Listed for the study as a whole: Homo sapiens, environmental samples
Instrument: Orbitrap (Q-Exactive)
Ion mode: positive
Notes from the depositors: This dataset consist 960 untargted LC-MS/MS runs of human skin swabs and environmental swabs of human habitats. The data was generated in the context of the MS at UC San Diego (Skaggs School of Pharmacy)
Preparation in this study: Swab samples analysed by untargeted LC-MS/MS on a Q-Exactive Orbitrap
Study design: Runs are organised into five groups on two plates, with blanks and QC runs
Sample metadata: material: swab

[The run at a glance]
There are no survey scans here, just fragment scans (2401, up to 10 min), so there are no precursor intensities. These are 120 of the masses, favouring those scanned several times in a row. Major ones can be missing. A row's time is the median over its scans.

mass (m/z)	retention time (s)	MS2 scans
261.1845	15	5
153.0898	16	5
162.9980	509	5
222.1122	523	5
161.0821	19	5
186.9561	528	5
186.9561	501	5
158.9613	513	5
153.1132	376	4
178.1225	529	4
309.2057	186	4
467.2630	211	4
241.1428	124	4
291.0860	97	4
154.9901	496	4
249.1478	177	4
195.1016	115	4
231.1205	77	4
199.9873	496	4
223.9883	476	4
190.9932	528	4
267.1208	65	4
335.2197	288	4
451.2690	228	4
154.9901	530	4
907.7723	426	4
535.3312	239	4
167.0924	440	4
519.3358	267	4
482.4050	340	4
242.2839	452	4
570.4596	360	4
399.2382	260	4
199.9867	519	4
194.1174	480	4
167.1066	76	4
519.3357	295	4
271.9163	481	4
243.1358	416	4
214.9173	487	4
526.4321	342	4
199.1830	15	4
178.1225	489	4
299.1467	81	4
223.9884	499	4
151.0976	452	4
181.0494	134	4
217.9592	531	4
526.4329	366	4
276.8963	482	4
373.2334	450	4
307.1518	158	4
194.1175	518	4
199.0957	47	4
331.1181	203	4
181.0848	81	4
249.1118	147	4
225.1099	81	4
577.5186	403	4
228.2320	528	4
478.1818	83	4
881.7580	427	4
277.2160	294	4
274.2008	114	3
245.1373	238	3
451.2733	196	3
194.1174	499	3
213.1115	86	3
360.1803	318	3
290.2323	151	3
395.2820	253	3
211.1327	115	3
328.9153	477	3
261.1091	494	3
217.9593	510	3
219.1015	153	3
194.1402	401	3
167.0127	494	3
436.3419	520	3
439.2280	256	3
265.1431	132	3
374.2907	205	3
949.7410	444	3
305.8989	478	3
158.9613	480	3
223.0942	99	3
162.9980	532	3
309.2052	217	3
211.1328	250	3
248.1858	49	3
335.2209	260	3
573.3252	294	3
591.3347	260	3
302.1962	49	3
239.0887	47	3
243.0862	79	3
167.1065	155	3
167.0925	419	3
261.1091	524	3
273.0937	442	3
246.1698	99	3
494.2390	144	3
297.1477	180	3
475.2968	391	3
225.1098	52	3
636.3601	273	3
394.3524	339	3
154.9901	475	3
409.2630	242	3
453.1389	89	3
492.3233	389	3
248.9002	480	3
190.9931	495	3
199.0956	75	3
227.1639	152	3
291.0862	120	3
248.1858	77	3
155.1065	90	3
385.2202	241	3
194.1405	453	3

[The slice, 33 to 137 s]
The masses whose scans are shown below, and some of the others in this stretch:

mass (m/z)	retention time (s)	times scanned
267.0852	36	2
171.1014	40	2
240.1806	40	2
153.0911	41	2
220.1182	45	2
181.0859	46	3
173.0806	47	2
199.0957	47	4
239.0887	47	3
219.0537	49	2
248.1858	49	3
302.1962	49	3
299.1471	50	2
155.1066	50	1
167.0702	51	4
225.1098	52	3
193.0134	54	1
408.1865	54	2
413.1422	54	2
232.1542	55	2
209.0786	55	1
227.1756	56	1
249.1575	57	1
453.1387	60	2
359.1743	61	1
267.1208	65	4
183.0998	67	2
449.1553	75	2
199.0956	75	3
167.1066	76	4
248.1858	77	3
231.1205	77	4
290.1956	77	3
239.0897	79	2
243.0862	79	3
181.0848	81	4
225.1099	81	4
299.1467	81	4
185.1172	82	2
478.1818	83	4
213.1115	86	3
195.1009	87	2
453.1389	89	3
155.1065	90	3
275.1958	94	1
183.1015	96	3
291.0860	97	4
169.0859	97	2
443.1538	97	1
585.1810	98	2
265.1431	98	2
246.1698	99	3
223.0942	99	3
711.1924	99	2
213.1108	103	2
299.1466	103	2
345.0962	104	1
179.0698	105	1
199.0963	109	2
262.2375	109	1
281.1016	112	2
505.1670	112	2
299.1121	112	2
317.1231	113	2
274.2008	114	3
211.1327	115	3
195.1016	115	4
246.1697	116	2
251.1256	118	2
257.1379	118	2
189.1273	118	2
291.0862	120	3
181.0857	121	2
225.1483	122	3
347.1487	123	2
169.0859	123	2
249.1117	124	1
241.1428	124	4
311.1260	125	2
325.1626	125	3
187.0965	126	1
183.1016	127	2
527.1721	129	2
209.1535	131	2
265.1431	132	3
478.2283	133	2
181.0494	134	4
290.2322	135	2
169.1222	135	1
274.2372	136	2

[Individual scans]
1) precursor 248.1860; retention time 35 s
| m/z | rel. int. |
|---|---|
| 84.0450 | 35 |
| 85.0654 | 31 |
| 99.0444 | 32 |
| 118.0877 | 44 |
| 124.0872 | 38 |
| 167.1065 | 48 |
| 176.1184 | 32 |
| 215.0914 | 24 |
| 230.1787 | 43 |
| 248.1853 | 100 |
Ion formula probably C12H26NO4+.

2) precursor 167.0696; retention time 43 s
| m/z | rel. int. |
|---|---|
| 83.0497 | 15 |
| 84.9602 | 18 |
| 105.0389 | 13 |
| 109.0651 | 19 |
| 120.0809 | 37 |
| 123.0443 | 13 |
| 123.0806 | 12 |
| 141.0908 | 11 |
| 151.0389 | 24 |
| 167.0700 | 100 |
Small ions: 123.0443 C7H7O2+, 109.0651 C7H9O+, 83.0497 C5H7O+. No confident formula. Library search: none.

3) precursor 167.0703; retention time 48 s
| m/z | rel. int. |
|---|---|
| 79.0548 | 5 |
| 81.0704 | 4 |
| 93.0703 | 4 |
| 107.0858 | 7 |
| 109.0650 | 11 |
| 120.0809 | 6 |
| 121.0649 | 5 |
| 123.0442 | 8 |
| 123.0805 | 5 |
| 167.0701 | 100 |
Level 4: C9H11O3+.
Annotated peaks:
- m/z 79.0548 C6H7+ loss of C3H4O3
- m/z 81.0704 C6H9+ loss of C3H2O3
- m/z 93.0703 C7H9+ loss of C2H2O3
- m/z 109.0650 C7H9O+ loss of C2H2O2
- m/z 121.0649 C8H9O+ loss of CH2O2
- m/z 123.0442 C7H7O2+ loss of C2H4O
- m/z 167.0701 C9H11O3+ (precursor)

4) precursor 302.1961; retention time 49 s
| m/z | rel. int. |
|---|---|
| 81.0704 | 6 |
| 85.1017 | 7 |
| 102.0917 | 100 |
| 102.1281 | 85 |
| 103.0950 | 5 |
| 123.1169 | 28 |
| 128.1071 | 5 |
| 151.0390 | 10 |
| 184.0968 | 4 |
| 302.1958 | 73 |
Tentatively CC1(C)CC(OC(=O)CCC(=O)O)CC(C)(C)N1CCO (C15H27NO5, [M+H]+). Confidence 0.67.
Candidates for C15H27NO5 [M+H]+, with the chance of each:
- CC1(C)CC(OC(=O)CCC(=O)O)CC(C)(C)N1CCO: 0.67
- not listed: 0.33
Annotated peaks:
- m/z 81.0704 C6H9+
- m/z 85.1017 C6H13+
- m/z 102.0917 C5H12NO+
- m/z 102.1281 C6H16N+
- m/z 123.1169 C9H15+
- m/z 128.1071 C7H14NO+
- m/z 151.0390 C8H7O3+
- m/z 184.0968 C9H14NO3+
- m/z 302.1958 C15H28NO5+ (precursor)

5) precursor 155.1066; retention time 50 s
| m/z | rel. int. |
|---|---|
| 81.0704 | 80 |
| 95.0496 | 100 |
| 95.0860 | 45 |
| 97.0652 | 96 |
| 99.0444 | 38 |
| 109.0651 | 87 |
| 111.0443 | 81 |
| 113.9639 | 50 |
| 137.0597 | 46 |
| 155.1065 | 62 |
Ion formula C9H15O2+; adduct and structure open. Confidence 1.00.
Annotated peaks:
- m/z 81.0704 C6H9+ loss of C3H6O2
- m/z 95.0496 C6H7O+ loss of C3H8O
- m/z 95.0860 C7H11+ loss of C2H4O2
- m/z 97.0652 C6H9O+ loss of C3H6O
- m/z 99.0444 C5H7O2+ loss of C4H8
- m/z 109.0651 C7H9O+ loss of C2H6O
- m/z 111.0443 C6H7O2+ loss of C3H8
- m/z 155.1065 C9H15O2+ (precursor)

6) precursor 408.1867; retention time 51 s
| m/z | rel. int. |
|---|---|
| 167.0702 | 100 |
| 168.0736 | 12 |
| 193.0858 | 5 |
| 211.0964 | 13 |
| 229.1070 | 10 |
Tentatively COc1cc(CC(O)CO)cc(OC)c1OC1OC(CO)C(O)C(O)C1O or a related isomer (C17H26O10, [M+NH4]+). Confidence 0.53.
Annotated peaks:
- m/z 167.0702 C9H11O3+
- m/z 193.0858 C11H13O3+
- m/z 211.0964 C11H15O4+
- m/z 229.1070 C11H17O5+

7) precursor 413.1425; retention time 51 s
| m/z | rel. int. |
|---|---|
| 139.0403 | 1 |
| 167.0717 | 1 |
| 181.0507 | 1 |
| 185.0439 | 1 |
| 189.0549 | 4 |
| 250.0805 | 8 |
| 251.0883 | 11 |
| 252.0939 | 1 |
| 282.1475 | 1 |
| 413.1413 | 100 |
Elutes with scan 6, and together they fit one molecule, C17H26O10, as [M+NH4]+ there and [M+Na]+ here. So this ion is probably C17H26NaO10+.
Candidates for C17H26O10 [M+Na]+, with the chance of each:
- COc1cc(CC(O)CO)cc(OC)c1OC1OC(CO)C(O)C(O)C1O: 0.48
- not listed: 0.52
Annotated peaks:
- m/z 181.0507 C9H9O4+
- m/z 185.0439 C8H9O5+
- m/z 189.0549 C11H9O3+
- m/z 250.0805 C11H15NaO5+•
- m/z 251.0883 C11H16NaO5+
- m/z 413.1413 C17H26NaO10+ (precursor)

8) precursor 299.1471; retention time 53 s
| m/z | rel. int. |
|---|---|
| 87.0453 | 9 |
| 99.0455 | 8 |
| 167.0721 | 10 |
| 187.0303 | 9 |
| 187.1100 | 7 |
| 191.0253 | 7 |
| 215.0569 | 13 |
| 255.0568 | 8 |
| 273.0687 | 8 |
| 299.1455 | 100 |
Ion formula probably C13H24NaO6+. This scan alone may not settle the call.

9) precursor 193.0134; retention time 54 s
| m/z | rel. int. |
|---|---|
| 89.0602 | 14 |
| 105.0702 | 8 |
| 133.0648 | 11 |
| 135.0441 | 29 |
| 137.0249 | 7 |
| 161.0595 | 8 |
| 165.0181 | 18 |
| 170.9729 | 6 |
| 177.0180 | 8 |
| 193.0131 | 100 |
Ion formula probably C9H5O5+. This spectrum alone may not be enough to confirm it.

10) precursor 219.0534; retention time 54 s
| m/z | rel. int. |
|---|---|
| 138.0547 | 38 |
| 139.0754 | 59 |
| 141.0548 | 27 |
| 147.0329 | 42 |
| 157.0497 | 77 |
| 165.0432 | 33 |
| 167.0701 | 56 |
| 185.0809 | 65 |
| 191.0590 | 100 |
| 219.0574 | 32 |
Probably not a sample metabolite as such: iron adduct ion, FeC5H15N4O2+. This scan alone may not settle the call. Confidence 0.87.

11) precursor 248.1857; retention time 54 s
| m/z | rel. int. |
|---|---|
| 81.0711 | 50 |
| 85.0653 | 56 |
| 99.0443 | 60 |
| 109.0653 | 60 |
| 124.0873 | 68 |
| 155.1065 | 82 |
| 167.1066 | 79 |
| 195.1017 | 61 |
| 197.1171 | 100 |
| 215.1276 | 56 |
C12H26NO4+; most likely C12H22O4 as [M+NH4]+. No structure assigned.

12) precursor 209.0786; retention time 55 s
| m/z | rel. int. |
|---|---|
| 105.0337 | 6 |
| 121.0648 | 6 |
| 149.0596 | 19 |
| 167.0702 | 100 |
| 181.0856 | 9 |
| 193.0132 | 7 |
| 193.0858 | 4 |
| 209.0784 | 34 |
Ion formula probably C9H14NaO4+. This scan alone may not settle the call. Confidence 0.72.
Annotated peaks:
- m/z 105.0337 C7H5O+
- m/z 121.0648 C8H9O+
- m/z 149.0596 C9H9O2+
- m/z 167.0702 C9H11O3+
- m/z 209.0784 C9H14NaO4+ (precursor)

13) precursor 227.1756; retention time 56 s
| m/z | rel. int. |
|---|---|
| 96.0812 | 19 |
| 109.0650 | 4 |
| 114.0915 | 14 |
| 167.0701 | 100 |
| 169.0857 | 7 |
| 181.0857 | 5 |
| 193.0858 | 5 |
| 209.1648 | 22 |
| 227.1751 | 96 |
Ion formula C12H23N2O2+; adduct and structure open. This scan alone may not settle the call.

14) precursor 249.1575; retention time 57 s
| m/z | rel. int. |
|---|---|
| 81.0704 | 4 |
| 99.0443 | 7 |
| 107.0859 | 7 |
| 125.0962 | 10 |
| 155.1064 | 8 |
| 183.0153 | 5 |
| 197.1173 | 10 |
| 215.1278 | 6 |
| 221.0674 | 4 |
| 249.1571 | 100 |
Ion formula C12H22N2NaO2+; adduct and structure open. This scan alone may not settle the call. Confidence 0.94.
Candidates for C6H11NO [2M+Na]+, with the chance of each:
- N-Formylpiperidine, O=CN1CCCCC1: 0.08
- 3-(2-methylpropyl)aziridin-2-one, CC(C)CC1NC1=O: 0.03
- not listed: 0.89
Annotated peaks:
- m/z 81.0704 C6H9+
- m/z 99.0443 C5H7O2+
- m/z 107.0859 C8H11+
- m/z 155.1064 C9H15O2+ loss of C3H7N2Na
- m/z 249.1571 C12H22N2NaO2+ (precursor)

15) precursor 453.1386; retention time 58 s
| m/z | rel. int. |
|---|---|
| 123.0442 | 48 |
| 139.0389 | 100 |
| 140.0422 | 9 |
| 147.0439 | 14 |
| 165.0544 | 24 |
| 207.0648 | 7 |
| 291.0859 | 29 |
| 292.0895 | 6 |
Tentatively Catechin 7-O-glucopyranoside, OCC1OC(Oc2cc(O)c3c(c2)OC(c2ccc(O)c(O)c2)C(O)C3)C(O)C(O)C1O or a related isomer (C21H24O11, [M+H]+). Confidence 0.50. Likely class: Flavonoids.
Annotated peaks:
- m/z 123.0442 C7H7O2+
- m/z 139.0389 C7H7O3+
- m/z 147.0439 C9H7O2+
- m/z 165.0544 C9H9O3+
- m/z 207.0648 C11H11O4+
- m/z 291.0859 C15H15O6+

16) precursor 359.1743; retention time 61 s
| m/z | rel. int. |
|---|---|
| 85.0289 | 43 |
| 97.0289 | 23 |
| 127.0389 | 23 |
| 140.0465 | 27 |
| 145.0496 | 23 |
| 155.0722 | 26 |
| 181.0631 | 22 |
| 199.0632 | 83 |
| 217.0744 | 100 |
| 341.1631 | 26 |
Small ions: 97.0289 C5H5O2+, 85.0289 C4H5O2+. No confident formula. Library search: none.

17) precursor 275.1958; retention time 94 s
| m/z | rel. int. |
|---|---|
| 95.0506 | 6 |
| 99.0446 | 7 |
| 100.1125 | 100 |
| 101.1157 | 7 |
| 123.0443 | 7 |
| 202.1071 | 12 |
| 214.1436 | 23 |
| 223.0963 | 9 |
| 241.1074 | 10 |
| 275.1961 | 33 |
Ion formula probably C13H27N2O4+. Confidence 0.86. Likely class: Carboxylic acids and derivatives.
Annotated peaks:
- m/z 99.0446 C5H7O2+
- m/z 100.1125 C6H14N+
- m/z 123.0443 C7H7O2+
- m/z 202.1071 C9H16NO4+ loss of C4H11N
- m/z 214.1436 C11H20NO3+ loss of C2H7NO
- m/z 275.1961 C13H27N2O4+ (precursor)

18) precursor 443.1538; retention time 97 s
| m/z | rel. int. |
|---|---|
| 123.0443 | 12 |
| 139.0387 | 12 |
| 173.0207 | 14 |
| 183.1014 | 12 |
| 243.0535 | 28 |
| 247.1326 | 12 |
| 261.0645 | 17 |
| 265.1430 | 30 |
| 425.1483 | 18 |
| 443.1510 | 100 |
Small ions: 123.0443 C7H7O2+. No confident formula. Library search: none.

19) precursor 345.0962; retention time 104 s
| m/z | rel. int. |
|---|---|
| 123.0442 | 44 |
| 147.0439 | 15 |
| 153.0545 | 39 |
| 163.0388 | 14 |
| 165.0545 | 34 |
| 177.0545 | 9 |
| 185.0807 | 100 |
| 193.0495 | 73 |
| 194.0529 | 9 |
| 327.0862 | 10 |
C18H17O7+; most likely C18H16O7 as [M+H]+. No structure assigned. Confidence 0.81.
Annotated peaks:
- m/z 123.0442 C7H7O2+
- m/z 147.0439 C9H7O2+
- m/z 153.0545 C8H9O3+
- m/z 163.0388 C9H7O3+
- m/z 165.0545 C9H9O3+
- m/z 177.0545 C10H9O3+
- m/z 193.0495 C10H9O4+
- m/z 327.0862 C18H15O6+ loss of H2O

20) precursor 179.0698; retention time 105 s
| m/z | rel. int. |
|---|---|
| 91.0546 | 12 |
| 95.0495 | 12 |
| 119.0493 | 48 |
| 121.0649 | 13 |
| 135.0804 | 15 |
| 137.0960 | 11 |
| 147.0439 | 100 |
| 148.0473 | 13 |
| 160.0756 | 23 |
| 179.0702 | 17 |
Tentatively Methyl 4-hydroxycinnamate, COC(=O)C=Cc1ccc(O)cc1 or a related isomer (C10H10O3, [M+H]+). Confidence 0.52.
Candidates for C10H10O3 [M+H]+, with the chance of each:
- Methyl 4-hydroxycinnamate, COC(=O)C=Cc1ccc(O)cc1: 0.38
- Coniferyl aldehyde, COc1cc(C=CC=O)ccc1O: 0.07
- not listed: 0.55
Annotated peaks:
- m/z 91.0546 C7H7+ loss of C3H4O3
- m/z 95.0495 C6H7O+ loss of C4H4O2
- m/z 119.0493 C8H7O+ loss of C2H4O2
- m/z 121.0649 C8H9O+ loss of C2H2O2
- m/z 147.0439 C9H7O2+ loss of CH4O
- m/z 179.0702 C10H11O3+ (precursor)

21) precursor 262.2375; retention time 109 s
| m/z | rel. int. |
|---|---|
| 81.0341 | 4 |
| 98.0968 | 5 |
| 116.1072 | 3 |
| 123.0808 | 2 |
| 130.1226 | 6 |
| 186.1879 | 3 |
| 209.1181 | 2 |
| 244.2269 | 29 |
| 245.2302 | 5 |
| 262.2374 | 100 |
C14H32NO3+; most likely C14H31NO3 as [M+H]+. No structure assigned. Confidence 0.73.
Annotated peaks:
- m/z 81.0341 C5H5O+
- m/z 98.0968 C6H12N+
- m/z 116.1072 C6H14NO+
- m/z 130.1226 C7H16NO+
- m/z 244.2269 C14H30NO2+ loss of H2O
- m/z 262.2374 C14H32NO3+ (precursor)

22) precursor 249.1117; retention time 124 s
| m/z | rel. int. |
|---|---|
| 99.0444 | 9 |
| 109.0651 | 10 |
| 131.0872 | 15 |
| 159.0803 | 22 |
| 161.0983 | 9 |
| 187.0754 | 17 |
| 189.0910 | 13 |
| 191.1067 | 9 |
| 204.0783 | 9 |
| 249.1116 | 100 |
Ion formula C14H17O4+; adduct and structure open. Confidence 0.99.
Annotated peaks:
- m/z 99.0444 C5H7O2+
- m/z 109.0651 C7H9O+
- m/z 159.0803 C11H11O+ loss of C3H6O3
- m/z 187.0754 C12H11O2+ loss of C2H6O2
- m/z 189.0910 C12H13O2+ loss of C2H4O2
- m/z 191.1067 C12H15O2+ loss of C2H2O2
- m/z 204.0783 C12H12O3+•
- m/z 249.1116 C14H17O4+ (precursor)

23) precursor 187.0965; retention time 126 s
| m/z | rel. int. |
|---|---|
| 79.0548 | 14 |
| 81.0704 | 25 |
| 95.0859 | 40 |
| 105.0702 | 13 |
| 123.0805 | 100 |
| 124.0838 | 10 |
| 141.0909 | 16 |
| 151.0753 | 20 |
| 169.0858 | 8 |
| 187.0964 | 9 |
Ion formula C9H15O4+; adduct and structure open. Confidence 1.00.
Annotated peaks:
- m/z 79.0548 C6H7+
- m/z 81.0704 C6H9+
- m/z 95.0859 C7H11+ loss of C2H4O4
- m/z 105.0702 C8H9+
- m/z 141.0909 C8H13O2+ loss of CH2O2
- m/z 151.0753 C9H11O2+ loss of 2 H2O
- m/z 169.0858 C9H13O3+ loss of H2O
- m/z 187.0964 C9H15O4+ (precursor)

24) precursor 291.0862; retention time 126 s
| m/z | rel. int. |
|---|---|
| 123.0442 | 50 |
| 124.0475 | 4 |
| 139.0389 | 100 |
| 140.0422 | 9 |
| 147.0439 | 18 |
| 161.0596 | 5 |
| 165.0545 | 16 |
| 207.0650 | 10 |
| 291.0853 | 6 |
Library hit: epicatechin; C15H14O6; [M+H]+; Oc1cc(O)c2c(c1)OC(c1ccc(O)c(O)c1)C(O)C2. The isomer 3`,4,4`,5,7-Pentahydroxyflavan (Oc1cc(O)c2c(c1)OC(c1ccc(O)c(O)c1)CC2O) fits about as well. Compound class: Flavonoids.
Annotated peaks:
- m/z 123.0442 C7H7O2+
- m/z 139.0389 C7H7O3+
- m/z 147.0439 C9H7O2+
- m/z 161.0596 C10H9O2+
- m/z 165.0545 C9H9O3+
- m/z 207.0650 C11H11O4+ loss of C4H4O2
- m/z 291.0853 C15H15O6+ (precursor)

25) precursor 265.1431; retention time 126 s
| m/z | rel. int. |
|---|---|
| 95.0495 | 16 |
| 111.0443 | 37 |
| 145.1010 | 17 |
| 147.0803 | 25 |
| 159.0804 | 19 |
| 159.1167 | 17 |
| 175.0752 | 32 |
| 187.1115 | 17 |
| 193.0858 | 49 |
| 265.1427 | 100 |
Ion formula C15H21O4+; adduct and structure open. Confidence 1.00.
Annotated peaks:
- m/z 95.0495 C6H7O+
- m/z 111.0443 C6H7O2+
- m/z 145.1010 C11H13+
- m/z 147.0803 C10H11O+
- m/z 159.0804 C11H11O+
- m/z 159.1167 C12H15+
- m/z 175.0752 C11H11O2+ loss of C4H10O2
- m/z 187.1115 C13H15O+ loss of C2H6O3
- m/z 193.0858 C11H13O3+ loss of C4H8O
- m/z 265.1427 C15H21O4+ (precursor)

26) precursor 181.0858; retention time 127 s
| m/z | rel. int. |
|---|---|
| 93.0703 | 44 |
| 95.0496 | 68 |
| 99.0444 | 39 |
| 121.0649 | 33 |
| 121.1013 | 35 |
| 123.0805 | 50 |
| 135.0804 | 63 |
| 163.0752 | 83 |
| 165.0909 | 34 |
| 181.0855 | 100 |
Ion formula C10H13O3+; adduct and structure open. Confidence 1.00.
Annotated peaks:
- m/z 93.0703 C7H9+ loss of C3H4O3
- m/z 95.0496 C6H7O+ loss of C4H6O2
- m/z 99.0444 C5H7O2+ loss of C5H6O
- m/z 121.0649 C8H9O+ loss of C2H4O2
- m/z 163.0752 C10H11O2+ loss of H2O
- m/z 181.0855 C10H13O3+ (precursor)

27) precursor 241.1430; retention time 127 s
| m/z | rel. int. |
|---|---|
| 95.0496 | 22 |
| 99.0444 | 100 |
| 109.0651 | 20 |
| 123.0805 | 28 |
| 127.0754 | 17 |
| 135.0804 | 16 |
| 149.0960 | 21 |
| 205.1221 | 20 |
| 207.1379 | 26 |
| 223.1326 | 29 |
Ion formula C13H21O4+; adduct and structure open. Confidence 0.98.
Annotated peaks:
- m/z 95.0496 C6H7O+
- m/z 99.0444 C5H7O2+
- m/z 109.0651 C7H9O+
- m/z 127.0754 C7H11O2+
- m/z 205.1221 C13H17O2+ loss of 2 H2O
- m/z 223.1326 C13H19O3+ loss of H2O

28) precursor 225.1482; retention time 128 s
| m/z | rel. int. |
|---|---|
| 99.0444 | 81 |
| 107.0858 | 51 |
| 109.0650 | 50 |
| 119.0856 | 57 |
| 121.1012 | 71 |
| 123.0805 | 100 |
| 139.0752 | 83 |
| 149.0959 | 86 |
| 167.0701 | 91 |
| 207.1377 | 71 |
Ion formula C13H21O3+; adduct and structure open. Confidence 1.00.
Annotated peaks:
- m/z 99.0444 C5H7O2+
- m/z 107.0858 C8H11+
- m/z 109.0650 C7H9O+
- m/z 119.0856 C9H11+
- m/z 139.0752 C8H11O2+ loss of C5H10O
- m/z 167.0701 C9H11O3+ loss of C4H10
- m/z 207.1377 C13H19O2+ loss of H2O

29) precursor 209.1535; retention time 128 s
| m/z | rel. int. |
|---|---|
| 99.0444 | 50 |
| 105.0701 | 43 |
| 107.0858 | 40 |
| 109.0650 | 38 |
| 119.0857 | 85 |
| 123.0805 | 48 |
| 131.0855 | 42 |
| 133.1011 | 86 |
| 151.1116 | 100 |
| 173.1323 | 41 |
Ion formula C13H21O2+; adduct and structure open. Confidence 1.00.
Annotated peaks:
- m/z 99.0444 C5H7O2+
- m/z 105.0701 C8H9+
- m/z 107.0858 C8H11+
- m/z 109.0650 C7H9O+
- m/z 119.0857 C9H11+ loss of C4H10O2
- m/z 131.0855 C10H11+
- m/z 151.1116 C10H15O+ loss of C3H6O
- m/z 173.1323 C13H17+ loss of 2 H2O

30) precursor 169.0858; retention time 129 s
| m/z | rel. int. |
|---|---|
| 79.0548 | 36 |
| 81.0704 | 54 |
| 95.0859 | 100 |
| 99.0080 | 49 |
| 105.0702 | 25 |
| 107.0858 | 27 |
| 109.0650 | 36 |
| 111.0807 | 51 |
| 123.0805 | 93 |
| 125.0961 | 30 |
Ion formula C9H13O3+; adduct and structure open. Confidence 1.00.
Annotated peaks:
- m/z 79.0548 C6H7+ loss of C3H6O3
- m/z 81.0704 C6H9+ loss of C3H4O3
- m/z 95.0859 C7H11+ loss of C2H2O3
- m/z 99.0080 C4H3O3+ loss of C5H10
- m/z 105.0702 C8H9+ loss of CH2O2 + H2O
- m/z 107.0858 C8H11+ loss of CH2O3
- m/z 109.0650 C7H9O+ loss of C2H4O2
- m/z 111.0807 C7H11O+ loss of C2H2O2

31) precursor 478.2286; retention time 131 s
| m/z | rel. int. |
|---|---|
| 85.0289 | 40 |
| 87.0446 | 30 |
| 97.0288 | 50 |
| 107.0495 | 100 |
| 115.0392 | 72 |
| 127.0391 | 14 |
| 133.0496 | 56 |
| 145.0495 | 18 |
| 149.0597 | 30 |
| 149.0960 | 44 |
[M+NH4]+ of C21H32O11; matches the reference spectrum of CC(CCc1ccc(O)cc1)OC1OC(COC2OCC(O)(CO)C2O)C(O)C(O)C1O. Ambiguous: 4-(4-Hydroxyphenyl)-2-butanyl 6-O-[(4xi)-alpha-L-threo-pentofuranosyl]-beta-D-glucopyranoside (CC(CCc1ccc(O)cc1)OC1OC(COC2OC(CO)C(O)C2O)C(O)C(O)C1O) fits too. Belongs to Lipids and lipid-like molecules / Fatty Acyls.
Annotated peaks:
- m/z 85.0289 C4H5O2+
- m/z 87.0446 C4H7O2+
- m/z 97.0288 C5H5O2+
- m/z 107.0495 C7H7O+
- m/z 115.0392 C5H7O3+
- m/z 127.0391 C6H7O3+
- m/z 133.0496 C5H9O4+
- m/z 145.0495 C6H9O4+
- m/z 149.0597 C9H9O2+

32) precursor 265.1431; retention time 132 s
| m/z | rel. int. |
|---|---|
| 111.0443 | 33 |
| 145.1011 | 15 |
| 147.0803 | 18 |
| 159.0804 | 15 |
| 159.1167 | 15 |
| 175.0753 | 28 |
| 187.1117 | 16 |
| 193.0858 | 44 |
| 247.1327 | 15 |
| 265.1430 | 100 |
Ion formula C15H21O4+; adduct and structure open. Confidence 1.00.
Annotated peaks:
- m/z 111.0443 C6H7O2+
- m/z 145.1011 C11H13+
- m/z 147.0803 C10H11O+
- m/z 159.0804 C11H11O+
- m/z 159.1167 C12H15+
- m/z 175.0753 C11H11O2+ loss of C4H10O2
- m/z 187.1117 C13H15O+ loss of C2H6O3
- m/z 193.0858 C11H13O3+ loss of C4H8O
- m/z 247.1327 C15H19O3+ loss of H2O
- m/z 265.1430 C15H21O4+ (precursor)

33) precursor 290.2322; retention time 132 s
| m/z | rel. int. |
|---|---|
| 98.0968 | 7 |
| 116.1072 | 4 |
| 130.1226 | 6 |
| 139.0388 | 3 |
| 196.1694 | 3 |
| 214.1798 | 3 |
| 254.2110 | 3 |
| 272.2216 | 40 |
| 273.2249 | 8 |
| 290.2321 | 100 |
C15H32NO4+; most likely C15H31NO4 as [M+H]+. No structure assigned. Confidence 0.77.
Annotated peaks:
- m/z 98.0968 C6H12N+
- m/z 116.1072 C6H14NO+
- m/z 130.1226 C7H16NO+
- m/z 196.1694 C12H22NO+
- m/z 214.1798 C12H24NO2+ loss of C3H8O2
- m/z 254.2110 C15H28NO2+ loss of 2 H2O
- m/z 272.2216 C15H30NO3+ loss of H2O
- m/z 290.2321 C15H32NO4+ (precursor)

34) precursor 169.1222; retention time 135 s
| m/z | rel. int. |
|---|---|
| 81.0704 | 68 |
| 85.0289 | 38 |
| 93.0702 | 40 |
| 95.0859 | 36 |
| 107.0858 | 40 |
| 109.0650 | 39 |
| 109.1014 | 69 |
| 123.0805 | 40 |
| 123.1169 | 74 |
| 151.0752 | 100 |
Ion formula C10H17O2+; adduct and structure open. Confidence 1.00.
Annotated peaks:
- m/z 81.0704 C6H9+ loss of C4H8O2
- m/z 85.0289 C4H5O2+ loss of C6H12
- m/z 93.0702 C7H9+ loss of C3H8O2
- m/z 95.0859 C7H11+ loss of C3H6O2
- m/z 107.0858 C8H11+ loss of C2H6O2
- m/z 109.0650 C7H9O+ loss of C3H8O
- m/z 109.1014 C8H13+ loss of C2H4O2
- m/z 123.1169 C9H15+ loss of CH2O2

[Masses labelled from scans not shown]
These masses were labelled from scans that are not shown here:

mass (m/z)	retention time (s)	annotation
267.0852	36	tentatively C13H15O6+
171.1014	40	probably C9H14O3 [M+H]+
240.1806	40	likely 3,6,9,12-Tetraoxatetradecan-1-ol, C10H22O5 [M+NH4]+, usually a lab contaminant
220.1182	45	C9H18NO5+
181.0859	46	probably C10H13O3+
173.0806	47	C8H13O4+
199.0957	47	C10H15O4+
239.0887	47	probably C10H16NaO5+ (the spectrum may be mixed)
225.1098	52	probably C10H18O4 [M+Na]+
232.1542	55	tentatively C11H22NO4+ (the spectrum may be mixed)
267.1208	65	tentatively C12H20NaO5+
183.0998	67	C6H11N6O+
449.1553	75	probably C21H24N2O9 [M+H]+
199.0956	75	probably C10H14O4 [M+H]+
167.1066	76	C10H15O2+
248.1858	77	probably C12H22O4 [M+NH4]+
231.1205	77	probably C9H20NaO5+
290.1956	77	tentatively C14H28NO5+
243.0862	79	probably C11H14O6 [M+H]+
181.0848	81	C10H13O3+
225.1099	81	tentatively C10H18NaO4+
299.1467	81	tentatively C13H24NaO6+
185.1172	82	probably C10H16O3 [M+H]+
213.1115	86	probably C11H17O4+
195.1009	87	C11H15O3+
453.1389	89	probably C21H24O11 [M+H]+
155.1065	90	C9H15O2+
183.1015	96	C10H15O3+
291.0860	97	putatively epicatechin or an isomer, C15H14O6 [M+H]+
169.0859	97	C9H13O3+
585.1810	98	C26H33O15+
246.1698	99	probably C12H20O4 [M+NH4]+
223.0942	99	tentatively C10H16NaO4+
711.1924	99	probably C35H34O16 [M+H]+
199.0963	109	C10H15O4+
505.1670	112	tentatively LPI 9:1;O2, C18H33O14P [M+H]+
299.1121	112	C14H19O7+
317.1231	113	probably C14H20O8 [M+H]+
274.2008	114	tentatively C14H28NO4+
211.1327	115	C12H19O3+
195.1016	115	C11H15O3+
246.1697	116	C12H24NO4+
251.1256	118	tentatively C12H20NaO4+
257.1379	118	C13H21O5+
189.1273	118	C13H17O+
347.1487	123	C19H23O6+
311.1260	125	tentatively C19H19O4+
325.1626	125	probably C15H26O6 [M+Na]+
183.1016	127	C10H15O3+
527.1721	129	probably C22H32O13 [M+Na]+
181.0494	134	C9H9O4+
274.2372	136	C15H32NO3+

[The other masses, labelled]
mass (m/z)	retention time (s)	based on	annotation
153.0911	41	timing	probably [M+H-H2O]+ of the molecule that gives 171.1014 (C9H14O3)
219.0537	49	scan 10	probably an iron adduct ion
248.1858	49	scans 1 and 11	probably C12H22O4 [M+NH4]+
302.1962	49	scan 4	tentatively CC1(C)CC(OC(=O)CCC(=O)O)CC(C)(C)N1CCO, C15H27NO5 [M+H]+, usually a lab contaminant
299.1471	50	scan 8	tentatively C13H24NaO6+
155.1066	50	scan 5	C9H15O2+
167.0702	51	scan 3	C9H11O3+
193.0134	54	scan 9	tentatively C9H5O5+
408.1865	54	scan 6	tentatively COc1cc(CC(O)CO)cc(OC)c1OC1OC(CO)C(O)C(O)C1O or an isomer, C17H26O10 [M+NH4]+
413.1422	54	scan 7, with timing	probably [M+Na]+ of the molecule that gives 408.1865 (tentatively COc1cc(CC(O)CO)cc(OC)c1OC1OC(CO)C(O)C(O)C1O or an isomer)
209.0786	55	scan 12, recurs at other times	tentatively C9H14NaO4+ (perhaps background, or a peak's tail)
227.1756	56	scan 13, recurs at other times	probably C12H23N2O2+ (perhaps background, or a peak's tail)
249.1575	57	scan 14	probably C12H22N2NaO2+
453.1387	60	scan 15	tentatively Catechin 7-O-glucopyranoside or an isomer, C21H24O11 [M+H]+
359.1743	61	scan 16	unknown
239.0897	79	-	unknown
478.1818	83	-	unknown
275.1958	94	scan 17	tentatively C13H27N2O4+
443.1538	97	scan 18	unknown
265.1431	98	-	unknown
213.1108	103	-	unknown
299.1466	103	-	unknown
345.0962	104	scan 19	probably C18H16O7 [M+H]+
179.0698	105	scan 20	tentatively Methyl 4-hydroxycinnamate or an isomer, C10H10O3 [M+H]+
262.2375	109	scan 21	probably C14H31NO3 [M+H]+
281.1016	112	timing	probably [M+H-2H2O]+ of the molecule that gives 317.1231 (C14H20O8)
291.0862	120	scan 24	putatively epicatechin or an isomer, C15H14O6 [M+H]+
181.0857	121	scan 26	C10H13O3+
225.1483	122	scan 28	C13H21O3+
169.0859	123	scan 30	C9H13O3+
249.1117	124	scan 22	C14H17O4+
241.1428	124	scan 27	C13H21O4+
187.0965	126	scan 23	C9H15O4+
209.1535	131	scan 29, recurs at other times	C13H21O2+ (perhaps background, or a peak's tail)
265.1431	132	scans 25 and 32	C15H21O4+
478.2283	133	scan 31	putatively CC(CCc1ccc(O)cc1)OC1OC(COC2OCC(O)(CO)C2O)C(O)C(O)C1O or an isomer, C21H32O11 [M+NH4]+
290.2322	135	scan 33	probably C15H31NO4 [M+H]+
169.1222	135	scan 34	C10H17O2+

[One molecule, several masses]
- At 40 s, 2 masses probably come from one molecule, C9H14O3: 171.1014 [M+H]+ and 153.0911 [M+H-H2O]+.
- At 54 s, 2 masses probably come from one molecule, tentatively COc1cc(CC(O)CO)cc(OC)c1OC1OC(CO)C(O)C(O)C1O or an isomer (C17H26O10): 408.1865 [M+NH4]+ and 413.1422 [M+Na]+.
- At 113 s, 2 masses probably come from one molecule, C14H20O8: 317.1231 [M+H]+ and 281.1016 [M+H-2H2O]+.